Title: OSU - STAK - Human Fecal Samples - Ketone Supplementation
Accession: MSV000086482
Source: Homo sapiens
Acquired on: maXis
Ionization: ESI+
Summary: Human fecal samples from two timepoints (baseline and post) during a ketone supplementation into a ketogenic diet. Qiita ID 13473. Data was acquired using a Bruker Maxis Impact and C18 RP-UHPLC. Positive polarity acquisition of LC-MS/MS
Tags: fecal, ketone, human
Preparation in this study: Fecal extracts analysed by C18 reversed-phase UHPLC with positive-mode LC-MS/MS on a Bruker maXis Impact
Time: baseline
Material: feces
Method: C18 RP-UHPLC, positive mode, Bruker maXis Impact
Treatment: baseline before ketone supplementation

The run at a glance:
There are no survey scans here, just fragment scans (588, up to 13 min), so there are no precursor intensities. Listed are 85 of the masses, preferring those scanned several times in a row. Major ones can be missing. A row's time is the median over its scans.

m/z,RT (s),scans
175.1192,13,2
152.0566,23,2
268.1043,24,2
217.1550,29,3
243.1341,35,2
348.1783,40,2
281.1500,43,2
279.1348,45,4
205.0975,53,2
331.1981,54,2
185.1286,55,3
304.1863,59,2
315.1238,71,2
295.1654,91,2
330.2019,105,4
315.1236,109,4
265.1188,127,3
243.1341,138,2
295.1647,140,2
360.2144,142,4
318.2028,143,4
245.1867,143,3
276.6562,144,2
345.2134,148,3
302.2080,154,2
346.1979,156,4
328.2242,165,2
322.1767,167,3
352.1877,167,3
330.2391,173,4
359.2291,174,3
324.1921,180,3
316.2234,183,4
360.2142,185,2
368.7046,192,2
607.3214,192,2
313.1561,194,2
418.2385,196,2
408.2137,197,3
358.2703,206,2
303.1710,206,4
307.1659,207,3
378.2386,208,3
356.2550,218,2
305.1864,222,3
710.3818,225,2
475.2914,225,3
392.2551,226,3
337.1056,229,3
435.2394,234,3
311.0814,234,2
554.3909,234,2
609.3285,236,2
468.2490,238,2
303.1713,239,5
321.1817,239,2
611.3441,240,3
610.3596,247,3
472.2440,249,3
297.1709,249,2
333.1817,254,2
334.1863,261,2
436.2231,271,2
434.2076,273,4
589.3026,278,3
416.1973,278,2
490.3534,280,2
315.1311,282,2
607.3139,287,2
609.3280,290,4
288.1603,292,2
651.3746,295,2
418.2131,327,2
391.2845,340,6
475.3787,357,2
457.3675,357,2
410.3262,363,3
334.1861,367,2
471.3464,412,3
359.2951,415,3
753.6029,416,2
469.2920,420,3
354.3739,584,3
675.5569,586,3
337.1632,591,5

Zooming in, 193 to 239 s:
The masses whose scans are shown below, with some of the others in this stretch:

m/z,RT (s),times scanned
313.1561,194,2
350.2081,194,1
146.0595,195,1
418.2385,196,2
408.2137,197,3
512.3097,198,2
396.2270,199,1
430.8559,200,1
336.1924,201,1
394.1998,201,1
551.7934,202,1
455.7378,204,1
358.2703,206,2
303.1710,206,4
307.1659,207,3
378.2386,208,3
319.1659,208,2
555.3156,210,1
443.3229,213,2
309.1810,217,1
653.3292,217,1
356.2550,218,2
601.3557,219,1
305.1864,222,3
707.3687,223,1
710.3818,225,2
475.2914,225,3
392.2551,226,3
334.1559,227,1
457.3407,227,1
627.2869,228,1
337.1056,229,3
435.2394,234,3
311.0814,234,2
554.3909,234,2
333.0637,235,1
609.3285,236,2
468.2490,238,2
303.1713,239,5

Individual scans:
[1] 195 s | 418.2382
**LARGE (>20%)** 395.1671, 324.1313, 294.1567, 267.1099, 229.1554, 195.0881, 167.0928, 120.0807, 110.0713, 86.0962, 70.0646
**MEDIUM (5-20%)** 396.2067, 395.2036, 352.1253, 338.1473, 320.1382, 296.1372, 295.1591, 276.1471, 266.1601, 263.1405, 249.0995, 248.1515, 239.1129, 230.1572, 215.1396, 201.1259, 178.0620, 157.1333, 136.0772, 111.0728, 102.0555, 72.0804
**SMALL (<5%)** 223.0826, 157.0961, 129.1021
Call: By mass alone: 120.0807 C8H10N+, 102.0555 C4H8NO2+, 86.0962 C5H12N+, 72.0804 C4H10N+, 70.0646 C4H8N+.

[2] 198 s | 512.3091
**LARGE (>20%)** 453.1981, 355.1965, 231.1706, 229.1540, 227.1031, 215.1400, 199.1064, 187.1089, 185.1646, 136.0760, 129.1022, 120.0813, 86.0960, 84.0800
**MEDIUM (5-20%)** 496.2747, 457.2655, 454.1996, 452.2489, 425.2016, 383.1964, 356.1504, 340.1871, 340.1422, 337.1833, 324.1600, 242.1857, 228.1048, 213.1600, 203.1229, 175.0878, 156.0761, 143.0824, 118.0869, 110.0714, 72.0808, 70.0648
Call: By mass alone: 156.0761 C6H10N3O2+, 136.0760 C8H10NO+, 129.1022 C6H13N2O+, 120.0813 C8H10N+, 118.0869 C5H12NO2+, 86.0960 C5H12N+, 84.0800 C5H10N+, 72.0808 C4H10N+, 70.0648 C4H8N+.

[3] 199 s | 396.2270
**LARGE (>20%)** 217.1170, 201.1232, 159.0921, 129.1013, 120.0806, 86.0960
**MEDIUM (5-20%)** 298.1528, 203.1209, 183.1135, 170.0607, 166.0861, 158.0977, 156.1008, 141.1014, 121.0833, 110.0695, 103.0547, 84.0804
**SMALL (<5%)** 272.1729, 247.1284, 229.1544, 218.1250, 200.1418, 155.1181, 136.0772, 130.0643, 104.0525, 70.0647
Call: By mass alone: 159.0921 C10H11N2+, 120.0806 C8H10N+, 103.0547 C8H7+, 86.0960 C5H12N+, 84.0804 C5H10N+.

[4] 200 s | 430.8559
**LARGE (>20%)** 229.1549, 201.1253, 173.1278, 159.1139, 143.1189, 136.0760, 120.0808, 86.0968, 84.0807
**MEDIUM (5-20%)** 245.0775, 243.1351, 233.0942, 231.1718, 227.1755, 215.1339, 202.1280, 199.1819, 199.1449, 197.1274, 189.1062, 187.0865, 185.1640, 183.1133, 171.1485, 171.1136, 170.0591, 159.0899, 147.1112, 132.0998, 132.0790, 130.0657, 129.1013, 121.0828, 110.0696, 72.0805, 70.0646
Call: By mass alone: 136.0760 C8H10NO+, 130.0657 C9H8N+, 120.0808 C8H10N+, 86.0968 C5H12N+, 84.0807 C5H10N+, 72.0805 C4H10N+, 70.0646 C4H8N+.

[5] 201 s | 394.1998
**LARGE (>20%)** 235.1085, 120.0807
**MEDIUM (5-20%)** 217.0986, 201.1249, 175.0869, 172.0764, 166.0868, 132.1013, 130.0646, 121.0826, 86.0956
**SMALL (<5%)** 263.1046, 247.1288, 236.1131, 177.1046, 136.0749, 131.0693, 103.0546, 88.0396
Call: Likely formula C19H27N3O6 ([M+H]+, ion C19H28N3O6+).
Assigned peaks:
86.0956: C5H12N+
88.0396: C3H6NO2+
103.0546: C8H7+
120.0807: C8H10N+
130.0646: C9H8N+
132.1013: C6H14NO2+
136.0749: C8H10NO+
166.0868: C9H12NO2+
172.0764: C11H10NO+
175.0869: C10H11N2O+
235.1085: C12H15N2O3+
247.1288: C10H19N2O5+

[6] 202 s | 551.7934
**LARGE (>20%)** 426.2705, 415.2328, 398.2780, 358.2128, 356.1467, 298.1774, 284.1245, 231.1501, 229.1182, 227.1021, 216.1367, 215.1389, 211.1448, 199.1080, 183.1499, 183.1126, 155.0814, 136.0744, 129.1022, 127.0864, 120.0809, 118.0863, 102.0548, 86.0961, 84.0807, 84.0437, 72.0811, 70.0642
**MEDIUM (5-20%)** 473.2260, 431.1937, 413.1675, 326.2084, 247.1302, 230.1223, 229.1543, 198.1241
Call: By mass alone: 155.0814 C7H11N2O2+, 129.1022 C6H13N2O+, 120.0809 C8H10N+, 118.0863 C5H12NO2+, 102.0548 C4H8NO2+, 86.0961 C5H12N+, 84.0807 C5H10N+, 84.0437 C4H6NO+, 72.0811 C4H10N+, 70.0642 C4H8N+.

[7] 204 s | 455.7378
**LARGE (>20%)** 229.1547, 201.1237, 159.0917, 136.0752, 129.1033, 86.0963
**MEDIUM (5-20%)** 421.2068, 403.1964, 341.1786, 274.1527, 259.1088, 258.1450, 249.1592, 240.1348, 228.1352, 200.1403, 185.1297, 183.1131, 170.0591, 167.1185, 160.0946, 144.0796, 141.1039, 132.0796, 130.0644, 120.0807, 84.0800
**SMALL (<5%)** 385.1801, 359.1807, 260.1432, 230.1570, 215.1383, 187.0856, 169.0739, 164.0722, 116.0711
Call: By mass alone: 167.1185 C9H15N2O+, 159.0917 C10H11N2+, 130.0644 C9H8N+, 120.0807 C8H10N+, 86.0963 C5H12N+, 84.0800 C5H10N+.

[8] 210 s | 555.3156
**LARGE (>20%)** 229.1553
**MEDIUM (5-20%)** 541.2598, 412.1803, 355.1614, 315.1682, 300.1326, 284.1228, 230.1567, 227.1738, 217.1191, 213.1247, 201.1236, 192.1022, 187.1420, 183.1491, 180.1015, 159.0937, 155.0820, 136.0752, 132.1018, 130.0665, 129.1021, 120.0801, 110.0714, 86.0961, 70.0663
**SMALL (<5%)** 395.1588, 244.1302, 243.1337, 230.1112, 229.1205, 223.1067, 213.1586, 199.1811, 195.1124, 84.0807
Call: By mass alone: 132.1018 C6H14NO2+, 129.1021 C6H13N2O+, 120.0801 C8H10N+, 86.0961 C5H12N+.

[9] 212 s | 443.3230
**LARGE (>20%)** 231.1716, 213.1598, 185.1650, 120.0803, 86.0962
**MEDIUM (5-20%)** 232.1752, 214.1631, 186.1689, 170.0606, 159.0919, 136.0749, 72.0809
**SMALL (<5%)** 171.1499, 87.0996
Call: Ion formula probably C22H43N4O5+.
Assigned peaks:
72.0809: C4H10N+
86.0962: C5H12N+
120.0803: C8H10N+
136.0749: C8H10NO+
159.0919: C10H11N2+
170.0606: C11H8NO+
171.1499: C9H19N2O+
185.1650: C10H21N2O+
213.1598: C11H21N2O2+
231.1716: C14H21N3+•

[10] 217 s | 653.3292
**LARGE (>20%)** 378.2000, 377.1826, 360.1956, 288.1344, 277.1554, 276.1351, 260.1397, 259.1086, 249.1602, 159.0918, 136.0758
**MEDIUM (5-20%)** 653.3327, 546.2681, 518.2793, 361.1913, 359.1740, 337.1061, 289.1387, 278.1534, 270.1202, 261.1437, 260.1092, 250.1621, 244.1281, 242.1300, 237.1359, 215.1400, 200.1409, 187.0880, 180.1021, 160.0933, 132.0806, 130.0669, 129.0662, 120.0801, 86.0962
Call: Likely formula C33H44N6O8 ([M+H]+, ion C33H45N6O8+).
Assigned peaks:
86.0962: C5H12N+
120.0801: C8H10N+
129.0662: C5H9N2O2+
132.0806: C9H10N+
136.0758: C8H10NO+
159.0918: C10H11N2+
180.1021: C10H14NO2+
237.1359: C13H19NO3+•
244.1281: C10H18N3O4+
249.1602: C14H21N2O2+
259.1086: C14H15N2O3+
260.1397: C14H18N3O2+
270.1202: C10H16N5O4+
277.1554: C15H21N2O3+
278.1534: C19H20NO+
288.1344: C15H18N3O3+
337.1061: C20H17O5+
359.1740: C23H23N2O2+
360.1956: C24H26NO2+
361.1913: C23H25N2O2+
377.1826: C18H25N4O5+
653.3327: C33H45N6O8+ (precursor)
Ranked candidates for C33H44N6O8 [M+H]+:
CCC(C)C(NC(=O)C(N)Cc1ccc(O)cc1)C(=O)NC(C(=O)NC(Cc1c[nH]c2ccccc12)C(=O)NC(C)C(=O)O)C(C)O (in silico) (0.07)
CC(C)CC(NC(=O)C(N)Cc1ccc(O)cc1)C(=O)NC(C(=O)NC(Cc1c[nH]c2ccccc12)C(=O)NC(C)C(=O)O)C(C)O (in silico) (0.06)
not listed (0.87)

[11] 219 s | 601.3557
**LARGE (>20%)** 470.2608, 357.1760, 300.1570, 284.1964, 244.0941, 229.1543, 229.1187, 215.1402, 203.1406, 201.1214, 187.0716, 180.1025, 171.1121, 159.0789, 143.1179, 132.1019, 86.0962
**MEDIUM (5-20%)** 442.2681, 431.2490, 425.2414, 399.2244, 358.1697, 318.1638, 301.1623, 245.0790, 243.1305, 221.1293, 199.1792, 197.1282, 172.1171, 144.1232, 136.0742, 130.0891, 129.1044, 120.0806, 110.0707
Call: Likely formula C27H48N6O9 ([M+H]+, ion C27H49N6O9+).
Assigned peaks:
86.0962: C5H12N+
110.0707: C5H8N3+
120.0806: C8H10N+
132.1019: C6H14NO2+
136.0742: C6H8N4+•
143.1179: C7H15N2O+
159.0789: C9H9N3+•
171.1121: C8H15N2O2+
180.1025: C10H14NO2+
197.1282: C10H17N2O2+
203.1406: C12H17N3+•
221.1293: C12H17N2O2+
229.1543: C11H21N2O3+
243.1305: C6H19N4O6+
284.1964: C14H26N3O3+
318.1638: C11H22N6O5+•
357.1760: C15H25N4O6+
399.2244: C18H31N4O6+
431.2490: C19H35N4O7+
442.2681: C25H36N3O4+
470.2608: C21H36N5O7+

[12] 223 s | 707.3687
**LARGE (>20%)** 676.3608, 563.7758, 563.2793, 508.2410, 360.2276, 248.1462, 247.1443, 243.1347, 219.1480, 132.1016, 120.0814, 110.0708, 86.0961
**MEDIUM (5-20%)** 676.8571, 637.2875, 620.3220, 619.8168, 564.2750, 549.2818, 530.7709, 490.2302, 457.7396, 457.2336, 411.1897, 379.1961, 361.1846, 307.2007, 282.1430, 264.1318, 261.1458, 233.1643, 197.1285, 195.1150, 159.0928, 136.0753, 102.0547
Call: By mass alone: 120.0814 C8H10N+, 110.0708 C5H8N3+, 102.0547 C4H8NO2+, 86.0961 C5H12N+.

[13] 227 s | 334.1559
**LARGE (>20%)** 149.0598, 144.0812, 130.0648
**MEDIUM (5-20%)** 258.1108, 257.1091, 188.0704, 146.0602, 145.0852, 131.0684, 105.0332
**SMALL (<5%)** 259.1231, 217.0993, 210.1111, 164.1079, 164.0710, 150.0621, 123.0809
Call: Likely formula C20H19N3O2 ([M+H]+, ion C20H20N3O2+). Likely class: Indoles and derivatives.
Assigned peaks:
105.0332: C7H5O+
130.0648: C9H8N+
144.0812: C10H10N+
146.0602: C9H8NO+
149.0598: C9H9O2+
164.0710: C9H10NO2+
188.0704: C11H10NO2+

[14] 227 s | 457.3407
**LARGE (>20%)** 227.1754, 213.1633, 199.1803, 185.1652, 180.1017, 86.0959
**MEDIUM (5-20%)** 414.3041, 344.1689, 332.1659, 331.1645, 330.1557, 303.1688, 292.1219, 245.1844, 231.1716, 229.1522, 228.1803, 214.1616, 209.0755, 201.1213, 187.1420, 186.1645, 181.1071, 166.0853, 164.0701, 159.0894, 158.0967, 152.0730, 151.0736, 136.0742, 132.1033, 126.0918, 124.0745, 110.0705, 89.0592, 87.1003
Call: Likely formula C23H44N4O5 ([M+H]+, ion C23H45N4O5+).
Assigned peaks:
86.0959: C5H12N+
110.0705: C5H8N3+
124.0745: C5H8N4+•
126.0918: C7H12NO+
158.0967: C11H12N+
164.0701: C9H10NO2+
166.0853: C9H12NO2+
180.1017: C10H14NO2+
185.1652: C10H21N2O+
199.1803: C11H23N2O+
213.1633: C16H21+
227.1754: C12H23N2O2+
231.1716: C14H21N3+•

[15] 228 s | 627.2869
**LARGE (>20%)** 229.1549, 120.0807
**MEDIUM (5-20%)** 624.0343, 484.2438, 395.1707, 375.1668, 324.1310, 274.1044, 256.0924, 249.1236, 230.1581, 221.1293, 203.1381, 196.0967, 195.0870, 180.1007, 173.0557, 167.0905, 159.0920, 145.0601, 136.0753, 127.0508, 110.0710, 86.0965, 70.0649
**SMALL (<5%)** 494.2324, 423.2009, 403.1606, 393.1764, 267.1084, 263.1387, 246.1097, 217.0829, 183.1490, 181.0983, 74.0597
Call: By mass alone: 173.0557 C6H9N2O4+, 159.0920 C10H11N2+, 145.0601 C5H9N2O3+, 120.0807 C8H10N+, 110.0710 C5H8N3+, 86.0965 C5H12N+, 70.0649 C4H8N+.

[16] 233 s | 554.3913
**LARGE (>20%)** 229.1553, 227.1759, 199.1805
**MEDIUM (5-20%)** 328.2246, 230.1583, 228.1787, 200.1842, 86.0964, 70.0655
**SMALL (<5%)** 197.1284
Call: Likely formula C28H51N5O6 ([M+H]+, ion C28H52N5O6+).
Assigned peaks:
70.0655: C4H8N+
86.0964: C5H12N+
199.1805: C11H23N2O+
227.1759: C12H23N2O2+
229.1553: C11H21N2O3+

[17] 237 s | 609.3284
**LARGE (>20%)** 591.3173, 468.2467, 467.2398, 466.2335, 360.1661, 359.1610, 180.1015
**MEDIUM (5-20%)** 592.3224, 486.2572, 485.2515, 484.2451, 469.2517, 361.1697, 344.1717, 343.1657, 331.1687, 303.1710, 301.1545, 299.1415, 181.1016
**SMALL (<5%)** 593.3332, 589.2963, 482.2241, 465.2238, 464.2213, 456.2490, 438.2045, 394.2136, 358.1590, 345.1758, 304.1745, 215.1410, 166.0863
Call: Likely formula C33H44N4O7 ([M+H]+, ion C33H45N4O7+).
Assigned peaks:
180.1015: C10H14NO2+
181.1016: C14H13+
301.1545: C17H21N2O3+
303.1710: C17H23N2O3+
331.1687: C23H23O2+
343.1657: C19H23N2O4+
344.1717: C16H26NO7+
358.1590: C15H24N3O7+
359.1610: C19H23N2O5+
456.2490: C25H34N3O5+
466.2335: C26H32N3O5+
467.2398: C26H33N3O5+•
468.2467: C26H34N3O5+
484.2451: C26H34N3O6+
591.3173: C33H43N4O6+ (loss of H2O)

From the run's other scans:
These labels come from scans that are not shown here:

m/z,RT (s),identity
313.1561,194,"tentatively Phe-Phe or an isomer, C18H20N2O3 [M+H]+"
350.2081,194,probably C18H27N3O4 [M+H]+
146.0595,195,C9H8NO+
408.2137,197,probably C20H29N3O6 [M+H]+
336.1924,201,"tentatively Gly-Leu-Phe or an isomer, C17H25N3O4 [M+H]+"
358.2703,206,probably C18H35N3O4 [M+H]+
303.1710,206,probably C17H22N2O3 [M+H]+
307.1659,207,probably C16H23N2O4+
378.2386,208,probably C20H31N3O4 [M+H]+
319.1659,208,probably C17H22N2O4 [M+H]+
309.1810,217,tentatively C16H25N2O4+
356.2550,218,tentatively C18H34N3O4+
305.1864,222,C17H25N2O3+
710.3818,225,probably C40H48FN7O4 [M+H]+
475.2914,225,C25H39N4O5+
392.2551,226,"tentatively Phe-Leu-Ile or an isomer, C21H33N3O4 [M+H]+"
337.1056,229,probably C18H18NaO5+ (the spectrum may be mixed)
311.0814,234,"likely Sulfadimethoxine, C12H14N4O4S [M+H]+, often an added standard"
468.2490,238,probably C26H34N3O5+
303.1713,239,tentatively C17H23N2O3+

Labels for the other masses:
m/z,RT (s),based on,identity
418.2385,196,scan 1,unlabelled
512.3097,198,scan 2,unlabelled
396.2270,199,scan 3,unlabelled
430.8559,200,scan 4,unlabelled
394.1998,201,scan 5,probably C19H27N3O6 [M+H]+
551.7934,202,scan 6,unlabelled
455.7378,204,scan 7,unlabelled
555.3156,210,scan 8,unlabelled
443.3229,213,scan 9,tentatively C22H43N4O5+
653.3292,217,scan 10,probably C33H44N6O8 [M+H]+
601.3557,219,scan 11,probably C27H48N6O9 [M+H]+
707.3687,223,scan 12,unlabelled
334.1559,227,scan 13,probably C20H19N3O2 [M+H]+
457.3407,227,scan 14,probably C23H44N4O5 [M+H]+
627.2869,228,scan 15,unlabelled
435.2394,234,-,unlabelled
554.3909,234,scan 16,probably C28H51N5O6 [M+H]+
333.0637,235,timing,"probably [M+Na]+ of the molecule that gives 311.0814 (likely Sulfadimethoxine), often an added standard"
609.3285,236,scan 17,probably C33H44N4O7 [M+H]+

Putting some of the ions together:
- At 234 s, 2 masses probably come from one molecule, likely Sulfadimethoxine (C12H14N4O4S), often an added standard: 311.0814 [M+H]+ and 333.0637 [M+Na]+.